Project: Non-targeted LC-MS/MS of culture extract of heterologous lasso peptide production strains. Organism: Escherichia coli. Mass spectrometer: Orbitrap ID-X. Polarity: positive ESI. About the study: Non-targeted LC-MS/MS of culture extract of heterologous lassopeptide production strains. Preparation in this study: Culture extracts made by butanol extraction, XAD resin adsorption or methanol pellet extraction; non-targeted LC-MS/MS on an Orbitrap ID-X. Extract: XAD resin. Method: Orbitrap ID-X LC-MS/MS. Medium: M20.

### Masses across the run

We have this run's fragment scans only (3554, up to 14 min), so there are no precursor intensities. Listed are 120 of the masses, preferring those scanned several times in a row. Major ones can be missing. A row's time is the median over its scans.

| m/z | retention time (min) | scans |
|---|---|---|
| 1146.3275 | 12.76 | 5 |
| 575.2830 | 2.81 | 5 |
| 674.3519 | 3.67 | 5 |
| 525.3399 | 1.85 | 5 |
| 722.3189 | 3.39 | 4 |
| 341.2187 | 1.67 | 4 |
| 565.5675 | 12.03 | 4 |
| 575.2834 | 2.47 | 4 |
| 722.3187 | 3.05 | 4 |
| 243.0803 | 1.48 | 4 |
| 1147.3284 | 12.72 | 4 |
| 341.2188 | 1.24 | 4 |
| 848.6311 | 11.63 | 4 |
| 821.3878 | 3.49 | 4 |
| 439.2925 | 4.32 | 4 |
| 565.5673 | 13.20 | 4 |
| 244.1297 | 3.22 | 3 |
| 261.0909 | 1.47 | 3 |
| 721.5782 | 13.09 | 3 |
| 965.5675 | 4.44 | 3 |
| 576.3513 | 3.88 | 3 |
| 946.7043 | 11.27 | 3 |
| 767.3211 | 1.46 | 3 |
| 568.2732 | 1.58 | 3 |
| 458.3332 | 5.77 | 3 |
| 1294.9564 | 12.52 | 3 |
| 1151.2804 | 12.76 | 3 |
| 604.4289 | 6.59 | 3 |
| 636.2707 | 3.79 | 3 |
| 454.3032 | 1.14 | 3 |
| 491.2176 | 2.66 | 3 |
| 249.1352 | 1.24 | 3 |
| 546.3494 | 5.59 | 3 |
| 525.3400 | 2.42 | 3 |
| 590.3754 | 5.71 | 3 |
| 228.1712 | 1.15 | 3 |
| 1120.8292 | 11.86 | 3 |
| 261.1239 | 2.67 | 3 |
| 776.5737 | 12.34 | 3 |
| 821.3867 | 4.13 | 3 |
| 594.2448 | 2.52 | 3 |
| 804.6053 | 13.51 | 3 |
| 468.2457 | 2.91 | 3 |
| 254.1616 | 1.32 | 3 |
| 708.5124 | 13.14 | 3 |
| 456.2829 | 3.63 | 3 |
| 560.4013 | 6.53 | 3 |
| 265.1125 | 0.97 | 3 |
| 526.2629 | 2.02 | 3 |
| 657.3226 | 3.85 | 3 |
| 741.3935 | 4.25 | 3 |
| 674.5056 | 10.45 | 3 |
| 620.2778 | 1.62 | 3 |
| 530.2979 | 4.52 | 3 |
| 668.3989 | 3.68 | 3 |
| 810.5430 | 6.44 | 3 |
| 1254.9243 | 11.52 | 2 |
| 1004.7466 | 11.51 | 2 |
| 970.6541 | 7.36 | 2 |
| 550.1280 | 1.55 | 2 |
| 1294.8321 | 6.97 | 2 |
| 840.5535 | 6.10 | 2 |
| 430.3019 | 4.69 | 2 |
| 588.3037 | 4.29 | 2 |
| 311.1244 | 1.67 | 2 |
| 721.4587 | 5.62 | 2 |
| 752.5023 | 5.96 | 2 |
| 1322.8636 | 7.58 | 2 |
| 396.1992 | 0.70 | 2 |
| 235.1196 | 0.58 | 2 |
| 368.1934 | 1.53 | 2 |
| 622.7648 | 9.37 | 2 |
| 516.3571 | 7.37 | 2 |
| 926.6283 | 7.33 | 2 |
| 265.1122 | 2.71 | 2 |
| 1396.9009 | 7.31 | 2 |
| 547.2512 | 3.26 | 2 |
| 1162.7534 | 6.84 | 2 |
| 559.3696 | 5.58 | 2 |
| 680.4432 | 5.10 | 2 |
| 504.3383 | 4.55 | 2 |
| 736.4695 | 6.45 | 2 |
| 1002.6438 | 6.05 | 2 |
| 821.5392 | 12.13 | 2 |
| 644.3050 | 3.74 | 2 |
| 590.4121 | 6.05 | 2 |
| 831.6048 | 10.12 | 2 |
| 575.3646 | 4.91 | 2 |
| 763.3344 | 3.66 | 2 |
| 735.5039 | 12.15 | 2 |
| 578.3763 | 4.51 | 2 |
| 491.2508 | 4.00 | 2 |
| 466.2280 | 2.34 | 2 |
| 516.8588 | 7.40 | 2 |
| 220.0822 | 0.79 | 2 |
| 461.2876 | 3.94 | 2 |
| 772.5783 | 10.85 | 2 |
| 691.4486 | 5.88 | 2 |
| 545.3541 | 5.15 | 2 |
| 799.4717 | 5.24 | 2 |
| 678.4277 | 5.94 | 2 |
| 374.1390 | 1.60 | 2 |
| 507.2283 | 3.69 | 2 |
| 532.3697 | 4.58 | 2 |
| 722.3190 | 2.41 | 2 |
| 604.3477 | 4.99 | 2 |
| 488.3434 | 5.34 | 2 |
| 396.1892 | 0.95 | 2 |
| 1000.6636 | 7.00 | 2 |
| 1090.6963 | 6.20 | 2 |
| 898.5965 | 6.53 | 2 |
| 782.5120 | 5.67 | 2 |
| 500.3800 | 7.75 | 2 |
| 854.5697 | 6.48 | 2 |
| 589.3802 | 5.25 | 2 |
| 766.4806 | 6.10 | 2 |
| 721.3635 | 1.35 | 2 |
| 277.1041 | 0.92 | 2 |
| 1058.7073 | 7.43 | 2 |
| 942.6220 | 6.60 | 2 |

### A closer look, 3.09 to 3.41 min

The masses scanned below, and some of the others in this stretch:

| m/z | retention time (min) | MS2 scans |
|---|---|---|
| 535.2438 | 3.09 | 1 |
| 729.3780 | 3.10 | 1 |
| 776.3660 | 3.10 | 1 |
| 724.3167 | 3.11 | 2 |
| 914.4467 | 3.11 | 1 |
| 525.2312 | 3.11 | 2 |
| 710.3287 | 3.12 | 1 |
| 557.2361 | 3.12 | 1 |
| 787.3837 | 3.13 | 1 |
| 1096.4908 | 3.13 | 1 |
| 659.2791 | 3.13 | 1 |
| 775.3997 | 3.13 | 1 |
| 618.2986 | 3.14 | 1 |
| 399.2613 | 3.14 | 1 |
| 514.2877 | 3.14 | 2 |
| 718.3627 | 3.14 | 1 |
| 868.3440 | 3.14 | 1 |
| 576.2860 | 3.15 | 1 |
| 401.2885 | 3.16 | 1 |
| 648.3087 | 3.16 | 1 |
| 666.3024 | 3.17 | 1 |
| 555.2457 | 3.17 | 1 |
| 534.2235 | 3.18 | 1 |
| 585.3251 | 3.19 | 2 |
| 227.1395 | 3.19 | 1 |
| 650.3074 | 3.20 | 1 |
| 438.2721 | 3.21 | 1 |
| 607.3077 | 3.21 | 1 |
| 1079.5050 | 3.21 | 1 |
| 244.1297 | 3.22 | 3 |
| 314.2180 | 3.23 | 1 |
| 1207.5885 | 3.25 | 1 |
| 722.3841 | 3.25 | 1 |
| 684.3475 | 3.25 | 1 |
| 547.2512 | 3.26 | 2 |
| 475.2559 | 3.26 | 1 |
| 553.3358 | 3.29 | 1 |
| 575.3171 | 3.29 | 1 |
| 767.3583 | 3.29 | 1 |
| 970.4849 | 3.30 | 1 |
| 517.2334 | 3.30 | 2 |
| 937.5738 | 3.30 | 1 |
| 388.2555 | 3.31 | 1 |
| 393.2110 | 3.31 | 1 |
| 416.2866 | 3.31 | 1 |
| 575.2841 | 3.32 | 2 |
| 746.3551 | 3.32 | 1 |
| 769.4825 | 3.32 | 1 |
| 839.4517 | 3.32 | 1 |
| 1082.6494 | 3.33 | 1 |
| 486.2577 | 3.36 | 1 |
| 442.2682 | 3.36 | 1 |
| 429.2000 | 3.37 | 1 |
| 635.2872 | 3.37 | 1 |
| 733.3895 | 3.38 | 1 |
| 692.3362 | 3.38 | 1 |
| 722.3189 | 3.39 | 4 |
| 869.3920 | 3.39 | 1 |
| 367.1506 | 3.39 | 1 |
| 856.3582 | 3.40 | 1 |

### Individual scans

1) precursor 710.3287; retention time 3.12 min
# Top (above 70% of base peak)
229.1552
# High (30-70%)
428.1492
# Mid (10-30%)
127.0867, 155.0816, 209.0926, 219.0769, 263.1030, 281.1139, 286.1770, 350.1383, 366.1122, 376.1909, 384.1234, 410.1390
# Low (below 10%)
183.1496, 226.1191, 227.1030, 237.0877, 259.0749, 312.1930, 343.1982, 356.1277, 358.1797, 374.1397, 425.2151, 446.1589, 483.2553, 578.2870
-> Small ions: 155.0816 C7H11N2O2+, 127.0867 C6H11N2O+. No formula scored well. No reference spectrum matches.

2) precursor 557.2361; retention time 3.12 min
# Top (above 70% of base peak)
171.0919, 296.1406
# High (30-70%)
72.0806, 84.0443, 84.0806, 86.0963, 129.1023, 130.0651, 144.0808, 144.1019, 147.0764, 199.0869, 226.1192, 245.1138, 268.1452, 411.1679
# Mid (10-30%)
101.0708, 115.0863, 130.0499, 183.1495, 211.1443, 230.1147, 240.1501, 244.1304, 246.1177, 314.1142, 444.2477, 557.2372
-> Small ions: 171.0919 C11H11N2+, 144.1019 C7H14NO2+, 144.0808 C10H10N+, 130.0651 C9H8N+, 86.0963 C5H12N+. Ranked ion formulas (unconfirmed): C25H37N2O12+ 0.23. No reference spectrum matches.

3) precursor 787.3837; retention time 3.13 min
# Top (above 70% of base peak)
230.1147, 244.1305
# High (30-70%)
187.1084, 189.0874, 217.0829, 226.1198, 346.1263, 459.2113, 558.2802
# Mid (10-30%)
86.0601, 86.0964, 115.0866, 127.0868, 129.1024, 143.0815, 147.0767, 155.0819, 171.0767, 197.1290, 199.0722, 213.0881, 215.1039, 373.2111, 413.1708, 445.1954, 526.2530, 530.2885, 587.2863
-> Small ions: 171.0767 C7H11N2O3+, 155.0819 C7H11N2O2+, 147.0767 C5H11N2O3+, 127.0868 C6H11N2O+, 86.0601 C4H8NO+. No formula scored well. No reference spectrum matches.

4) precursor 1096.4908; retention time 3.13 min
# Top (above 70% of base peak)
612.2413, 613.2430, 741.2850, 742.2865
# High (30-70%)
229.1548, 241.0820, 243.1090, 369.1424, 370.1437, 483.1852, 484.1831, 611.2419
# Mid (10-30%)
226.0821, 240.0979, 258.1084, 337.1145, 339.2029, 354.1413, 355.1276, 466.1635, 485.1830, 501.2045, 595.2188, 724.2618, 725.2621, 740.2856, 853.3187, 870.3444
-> No formula scored well. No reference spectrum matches.

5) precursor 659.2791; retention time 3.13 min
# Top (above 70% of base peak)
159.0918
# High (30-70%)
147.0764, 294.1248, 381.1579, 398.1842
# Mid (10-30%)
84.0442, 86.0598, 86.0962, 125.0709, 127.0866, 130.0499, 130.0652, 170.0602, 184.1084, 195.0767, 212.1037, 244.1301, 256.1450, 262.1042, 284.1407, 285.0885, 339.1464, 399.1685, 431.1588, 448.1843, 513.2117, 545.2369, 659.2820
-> [M+H]+ of C29H38N8O10; probably NC(=O)CCC(NC(=O)C(CC(=O)O)NC(=O)C(Cc1c[nH]c2ccccc12)NC(=O)C1CCCN1C(=O)C(N)CC(N)=O)C(=O)O or a near isomer. Confidence 0.71.

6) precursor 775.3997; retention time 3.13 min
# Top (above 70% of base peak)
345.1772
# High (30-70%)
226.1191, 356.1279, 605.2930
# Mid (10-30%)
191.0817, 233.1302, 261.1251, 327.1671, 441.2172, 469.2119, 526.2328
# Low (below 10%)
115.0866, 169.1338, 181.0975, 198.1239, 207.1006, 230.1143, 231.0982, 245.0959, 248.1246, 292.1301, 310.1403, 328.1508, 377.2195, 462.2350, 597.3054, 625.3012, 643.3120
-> Fragment formulas: 356.1279 C23H18NO3+, 226.1191 C10H16N3O3+. C36H55N8O11+; most likely C36H54N8O11 as [M+H]+. No structure assigned. Confidence 0.87.

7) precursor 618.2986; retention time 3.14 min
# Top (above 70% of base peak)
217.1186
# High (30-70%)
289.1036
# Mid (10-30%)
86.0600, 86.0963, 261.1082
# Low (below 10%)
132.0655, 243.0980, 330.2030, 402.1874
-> Small ions: 132.0655 C5H10NO3+, 86.0963 C5H12N+, 86.0600 C4H8NO+. No formula scored well. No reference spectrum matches.

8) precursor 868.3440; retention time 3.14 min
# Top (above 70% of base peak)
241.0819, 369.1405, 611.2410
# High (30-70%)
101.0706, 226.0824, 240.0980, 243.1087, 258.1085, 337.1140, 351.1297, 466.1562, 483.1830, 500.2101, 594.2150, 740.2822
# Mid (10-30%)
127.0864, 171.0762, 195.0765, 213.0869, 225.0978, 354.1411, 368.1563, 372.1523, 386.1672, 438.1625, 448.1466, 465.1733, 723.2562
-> Small ions: 171.0762 C7H11N2O3+, 127.0864 C6H11N2O+, 101.0706 C4H9N2O+. No formula scored well. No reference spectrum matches.

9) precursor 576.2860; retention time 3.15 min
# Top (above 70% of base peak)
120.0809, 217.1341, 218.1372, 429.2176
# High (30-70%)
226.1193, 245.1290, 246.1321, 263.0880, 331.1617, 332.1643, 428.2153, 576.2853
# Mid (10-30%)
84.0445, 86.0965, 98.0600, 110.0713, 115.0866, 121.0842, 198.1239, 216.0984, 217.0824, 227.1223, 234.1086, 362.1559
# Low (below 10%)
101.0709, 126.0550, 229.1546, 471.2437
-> [M+H]+ of C27H38N6O8; probably NC(=O)CCC(NC(=O)C1CCCN1C(=O)C1CCCN1C(=O)C(N)Cc1ccccc1)C(=O)NC(CO)C(=O)O or a near isomer. Confidence 0.73. Likely class: Polypeptides. What was isolated is the M+1 isotope of that ion.

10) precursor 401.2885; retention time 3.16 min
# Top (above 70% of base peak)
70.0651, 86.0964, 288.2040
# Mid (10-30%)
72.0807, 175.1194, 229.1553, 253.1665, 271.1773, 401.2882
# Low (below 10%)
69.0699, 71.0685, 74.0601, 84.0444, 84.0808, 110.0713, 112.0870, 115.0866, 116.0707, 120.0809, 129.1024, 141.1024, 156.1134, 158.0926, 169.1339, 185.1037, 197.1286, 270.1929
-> Fragment formulas: 288.2040 C12H26N5O3+, 86.0964 C5H12N+, 70.0651 C4H8N+. Tentatively Ile-Arg-Leu, CCC(C)C(N)C(=O)NC(CCCN=C(N)N)C(=O)NC(CC(C)C)C(=O)O or a related isomer (C18H36N6O4, [M+H]+). Confidence 0.52. Likely class: Polypeptides.

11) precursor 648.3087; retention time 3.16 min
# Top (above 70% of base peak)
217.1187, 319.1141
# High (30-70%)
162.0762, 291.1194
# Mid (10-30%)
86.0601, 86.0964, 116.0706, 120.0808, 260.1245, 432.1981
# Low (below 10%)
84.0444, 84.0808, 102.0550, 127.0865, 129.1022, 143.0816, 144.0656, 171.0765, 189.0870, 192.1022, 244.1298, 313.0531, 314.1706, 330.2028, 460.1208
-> Small ions: 162.0762 C6H12NO4+, 120.0808 C8H10N+, 116.0706 C5H10NO2+, 86.0964 C5H12N+, 86.0601 C4H8NO+. No formula scored well. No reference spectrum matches.

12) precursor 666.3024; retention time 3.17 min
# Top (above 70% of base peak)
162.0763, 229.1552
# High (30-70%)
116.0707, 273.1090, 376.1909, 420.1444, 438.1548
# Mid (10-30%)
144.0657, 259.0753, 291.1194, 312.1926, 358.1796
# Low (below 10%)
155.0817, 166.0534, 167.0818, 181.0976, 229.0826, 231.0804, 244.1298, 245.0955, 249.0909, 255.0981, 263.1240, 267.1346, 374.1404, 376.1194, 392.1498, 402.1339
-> Small ions: 167.0818 C8H11N2O2+, 162.0763 C6H12NO4+, 155.0817 C7H11N2O2+, 144.0657 C6H10NO3+, 116.0707 C5H10NO2+. No formula scored well. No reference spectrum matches.

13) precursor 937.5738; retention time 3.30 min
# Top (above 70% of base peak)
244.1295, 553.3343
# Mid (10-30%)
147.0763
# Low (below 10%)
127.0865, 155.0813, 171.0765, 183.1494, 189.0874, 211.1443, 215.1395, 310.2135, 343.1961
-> Small ions: 171.0765 C7H11N2O3+, 147.0763 C5H11N2O3+, 127.0865 C6H11N2O+. No formula scored well. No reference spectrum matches.

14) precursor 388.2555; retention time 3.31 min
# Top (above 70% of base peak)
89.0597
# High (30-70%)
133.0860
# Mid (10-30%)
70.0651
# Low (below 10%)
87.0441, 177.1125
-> C16H34O9, seen as [M+NH4]+; assigned to Octaethylene glycol, OCCOCCOCCOCCOCCOCCOCCOCCO. Confidence 0.90.
Structure candidates for C16H34O9 [M+NH4]+, most likely first:
Octaethylene glycol, OCCOCCOCCOCCOCCOCCOCCOCCO 90%
not listed 10%

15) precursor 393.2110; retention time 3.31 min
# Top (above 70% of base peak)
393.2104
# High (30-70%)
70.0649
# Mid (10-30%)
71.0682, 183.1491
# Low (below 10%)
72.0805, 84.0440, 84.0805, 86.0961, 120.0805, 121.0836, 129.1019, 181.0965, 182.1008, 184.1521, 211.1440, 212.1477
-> Appears at about the same time as scan 14, and together they fit one molecule, C16H34O9, as [M+NH4]+ there and [M+Na]+ here. Without that clue: Small ions: 120.0805 C8H10N+, 86.0961 C5H12N+, 84.0805 C5H10N+, 72.0805 C4H10N+, 70.0649 C4H8N+. No formula scored well. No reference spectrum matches.

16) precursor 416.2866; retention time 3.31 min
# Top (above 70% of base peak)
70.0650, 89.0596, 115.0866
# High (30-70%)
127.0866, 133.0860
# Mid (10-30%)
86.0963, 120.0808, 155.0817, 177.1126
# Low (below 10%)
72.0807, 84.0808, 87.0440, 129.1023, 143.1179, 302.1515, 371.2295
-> Ion formula probably C18H42NO9+. A better scan would help confirm this. Confidence 0.82.

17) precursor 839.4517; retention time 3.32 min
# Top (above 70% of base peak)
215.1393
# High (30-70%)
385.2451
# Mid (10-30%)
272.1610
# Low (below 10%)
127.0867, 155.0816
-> Small ions: 155.0816 C7H11N2O2+, 127.0867 C6H11N2O+. No formula scored well. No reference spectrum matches.

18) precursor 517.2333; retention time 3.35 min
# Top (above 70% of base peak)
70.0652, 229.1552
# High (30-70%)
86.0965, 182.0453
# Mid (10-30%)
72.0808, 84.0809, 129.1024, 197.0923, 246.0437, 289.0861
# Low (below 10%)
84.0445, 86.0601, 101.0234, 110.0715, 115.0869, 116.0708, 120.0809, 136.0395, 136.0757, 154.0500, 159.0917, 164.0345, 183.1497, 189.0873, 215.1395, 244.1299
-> Small ions: 129.1024 C6H13N2O+, 86.0965 C5H12N+, 84.0809 C5H10N+, 72.0808 C4H10N+, 70.0652 C4H8N+. Ranked ion formulas (unconfirmed): C22H37N4O8S+ 0.19. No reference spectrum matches.

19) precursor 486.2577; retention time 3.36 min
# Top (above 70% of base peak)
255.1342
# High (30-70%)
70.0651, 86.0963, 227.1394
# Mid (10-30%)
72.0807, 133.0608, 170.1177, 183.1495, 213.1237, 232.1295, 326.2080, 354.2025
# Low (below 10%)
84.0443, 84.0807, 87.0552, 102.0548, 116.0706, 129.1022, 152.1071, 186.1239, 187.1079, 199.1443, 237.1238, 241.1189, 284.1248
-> C21H36N5O8+; most likely C21H35N5O8 as [M+H]+. No structure assigned. Confidence 0.84.

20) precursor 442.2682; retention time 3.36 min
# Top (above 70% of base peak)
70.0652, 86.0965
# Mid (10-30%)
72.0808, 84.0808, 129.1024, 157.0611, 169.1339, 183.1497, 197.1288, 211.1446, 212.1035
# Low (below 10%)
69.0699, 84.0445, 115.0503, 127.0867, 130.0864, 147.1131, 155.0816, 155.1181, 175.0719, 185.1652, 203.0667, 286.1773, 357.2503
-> C20H36N5O6+; most likely C20H35N5O6 as [M+H]+. No structure assigned. A better scan would help confirm this. Confidence 0.71.

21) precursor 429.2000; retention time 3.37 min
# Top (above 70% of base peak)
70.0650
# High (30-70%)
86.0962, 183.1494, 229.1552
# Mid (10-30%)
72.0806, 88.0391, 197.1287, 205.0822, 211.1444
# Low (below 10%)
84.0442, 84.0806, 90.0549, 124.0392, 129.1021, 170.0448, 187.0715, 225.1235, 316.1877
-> C18H29N4O8+; most likely C18H28N4O8 as [M+H]+. No structure assigned. A better scan would help confirm this. Confidence 0.79.

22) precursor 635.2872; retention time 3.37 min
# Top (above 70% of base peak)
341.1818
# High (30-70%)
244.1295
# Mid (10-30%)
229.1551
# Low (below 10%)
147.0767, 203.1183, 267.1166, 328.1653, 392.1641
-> C29H43N6O8S+; most likely C29H42N6O8S as [M+H]+. No structure assigned. A better scan would help confirm this. Confidence 0.70.

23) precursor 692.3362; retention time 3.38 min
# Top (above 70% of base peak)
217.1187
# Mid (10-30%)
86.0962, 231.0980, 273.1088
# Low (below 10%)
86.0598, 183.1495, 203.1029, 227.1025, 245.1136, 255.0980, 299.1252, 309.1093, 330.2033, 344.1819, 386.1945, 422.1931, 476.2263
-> Small ions: 86.0962 C5H12N+, 86.0598 C4H8NO+. No formula scored well. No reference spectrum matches.

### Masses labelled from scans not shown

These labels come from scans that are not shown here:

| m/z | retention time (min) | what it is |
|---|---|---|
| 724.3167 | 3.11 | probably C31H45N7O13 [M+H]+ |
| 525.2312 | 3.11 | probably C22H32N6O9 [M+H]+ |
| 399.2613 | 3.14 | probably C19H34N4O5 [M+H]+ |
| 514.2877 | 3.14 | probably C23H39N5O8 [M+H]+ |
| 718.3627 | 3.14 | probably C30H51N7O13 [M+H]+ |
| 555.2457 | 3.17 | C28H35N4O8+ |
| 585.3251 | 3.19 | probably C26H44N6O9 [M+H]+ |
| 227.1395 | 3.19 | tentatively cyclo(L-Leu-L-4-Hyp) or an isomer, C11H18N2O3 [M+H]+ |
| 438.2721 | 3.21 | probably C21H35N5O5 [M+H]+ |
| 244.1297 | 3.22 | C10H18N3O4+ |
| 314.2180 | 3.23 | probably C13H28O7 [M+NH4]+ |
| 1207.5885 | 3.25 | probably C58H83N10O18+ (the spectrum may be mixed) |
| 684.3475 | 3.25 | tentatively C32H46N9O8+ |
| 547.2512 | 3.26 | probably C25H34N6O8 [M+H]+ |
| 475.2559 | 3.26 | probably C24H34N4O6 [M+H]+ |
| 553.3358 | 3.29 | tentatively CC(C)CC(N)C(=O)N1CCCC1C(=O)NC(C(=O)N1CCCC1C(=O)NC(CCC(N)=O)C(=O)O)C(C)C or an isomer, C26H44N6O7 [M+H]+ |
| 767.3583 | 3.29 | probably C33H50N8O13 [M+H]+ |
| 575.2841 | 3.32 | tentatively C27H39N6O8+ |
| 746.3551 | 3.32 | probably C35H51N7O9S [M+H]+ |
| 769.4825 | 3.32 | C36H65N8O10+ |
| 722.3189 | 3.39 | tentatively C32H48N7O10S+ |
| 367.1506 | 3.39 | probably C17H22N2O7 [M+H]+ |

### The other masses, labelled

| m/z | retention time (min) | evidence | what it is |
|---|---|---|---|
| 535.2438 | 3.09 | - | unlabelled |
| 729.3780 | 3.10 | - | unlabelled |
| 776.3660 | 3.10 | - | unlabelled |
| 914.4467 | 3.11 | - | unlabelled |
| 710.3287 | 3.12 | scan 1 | unlabelled |
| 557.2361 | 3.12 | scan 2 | unlabelled |
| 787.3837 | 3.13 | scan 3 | unlabelled |
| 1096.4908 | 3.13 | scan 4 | unlabelled |
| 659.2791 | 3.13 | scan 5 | likely NC(=O)CCC(NC(=O)C(CC(=O)O)NC(=O)C(Cc1c[nH]c2ccccc12)NC(=O)C1CCCN1C(=O)C(N)CC(N)=O)C(=O)O or an isomer, C29H38N8O10 [M+H]+ |
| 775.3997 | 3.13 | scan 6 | probably C36H54N8O11 [M+H]+ |
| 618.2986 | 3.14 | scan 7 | unlabelled |
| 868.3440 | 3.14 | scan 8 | unlabelled |
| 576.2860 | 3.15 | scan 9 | perhaps an isotope peak of C27H39N6O8+ |
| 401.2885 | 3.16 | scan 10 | tentatively Ile-Arg-Leu or an isomer, C18H36N6O4 [M+H]+ |
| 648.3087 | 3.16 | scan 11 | unlabelled |
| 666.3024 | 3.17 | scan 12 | unlabelled |
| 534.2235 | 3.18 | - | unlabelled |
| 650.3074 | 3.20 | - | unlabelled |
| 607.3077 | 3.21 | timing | probably [M+Na]+ of the molecule that gives 585.3251 (C26H44N6O9) |
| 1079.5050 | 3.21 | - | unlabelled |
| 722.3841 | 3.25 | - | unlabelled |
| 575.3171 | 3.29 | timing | probably [M+Na]+ of the molecule that gives 553.3358 (C26H44N6O7) |
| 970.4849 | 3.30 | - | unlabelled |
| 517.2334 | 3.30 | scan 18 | unlabelled |
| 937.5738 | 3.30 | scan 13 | unlabelled |
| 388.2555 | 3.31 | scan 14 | Octaethylene glycol, C16H34O9 [M+NH4]+, usually a lab contaminant |
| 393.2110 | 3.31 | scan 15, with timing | probably [M+Na]+ of the molecule that gives 388.2555 (Octaethylene glycol), usually a lab contaminant |
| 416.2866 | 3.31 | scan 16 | tentatively C18H42NO9+ |
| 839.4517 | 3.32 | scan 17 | unlabelled |
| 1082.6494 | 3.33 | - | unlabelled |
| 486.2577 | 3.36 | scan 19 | probably C21H35N5O8 [M+H]+ |
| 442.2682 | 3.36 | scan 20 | probably C20H35N5O6 [M+H]+ |
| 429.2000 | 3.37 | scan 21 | probably C18H28N4O8 [M+H]+ |
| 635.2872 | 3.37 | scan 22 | probably C29H42N6O8S [M+H]+ |
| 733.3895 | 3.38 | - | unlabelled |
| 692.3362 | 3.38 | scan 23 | unlabelled |
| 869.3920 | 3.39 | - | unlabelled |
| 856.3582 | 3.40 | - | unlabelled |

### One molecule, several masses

- At 3.19 min, 2 masses probably come from one molecule, C26H44N6O9: 585.3251 [M+H]+ and 607.3077 [M+Na]+.
- At 3.29 min, 2 masses probably come from one molecule, tentatively CC(C)CC(N)C(=O)N1CCCC1C(=O)NC(C(=O)N1CCCC1C(=O)NC(CCC(N)=O)C(=O)O)C(C)C or an isomer (C26H44N6O7): 553.3358 [M+H]+ and 575.3171 [M+Na]+.
- At 3.31 min, 2 masses probably come from one molecule, Octaethylene glycol (C16H34O9), usually a lab contaminant: 388.2555 [M+NH4]+ and 393.2110 [M+Na]+.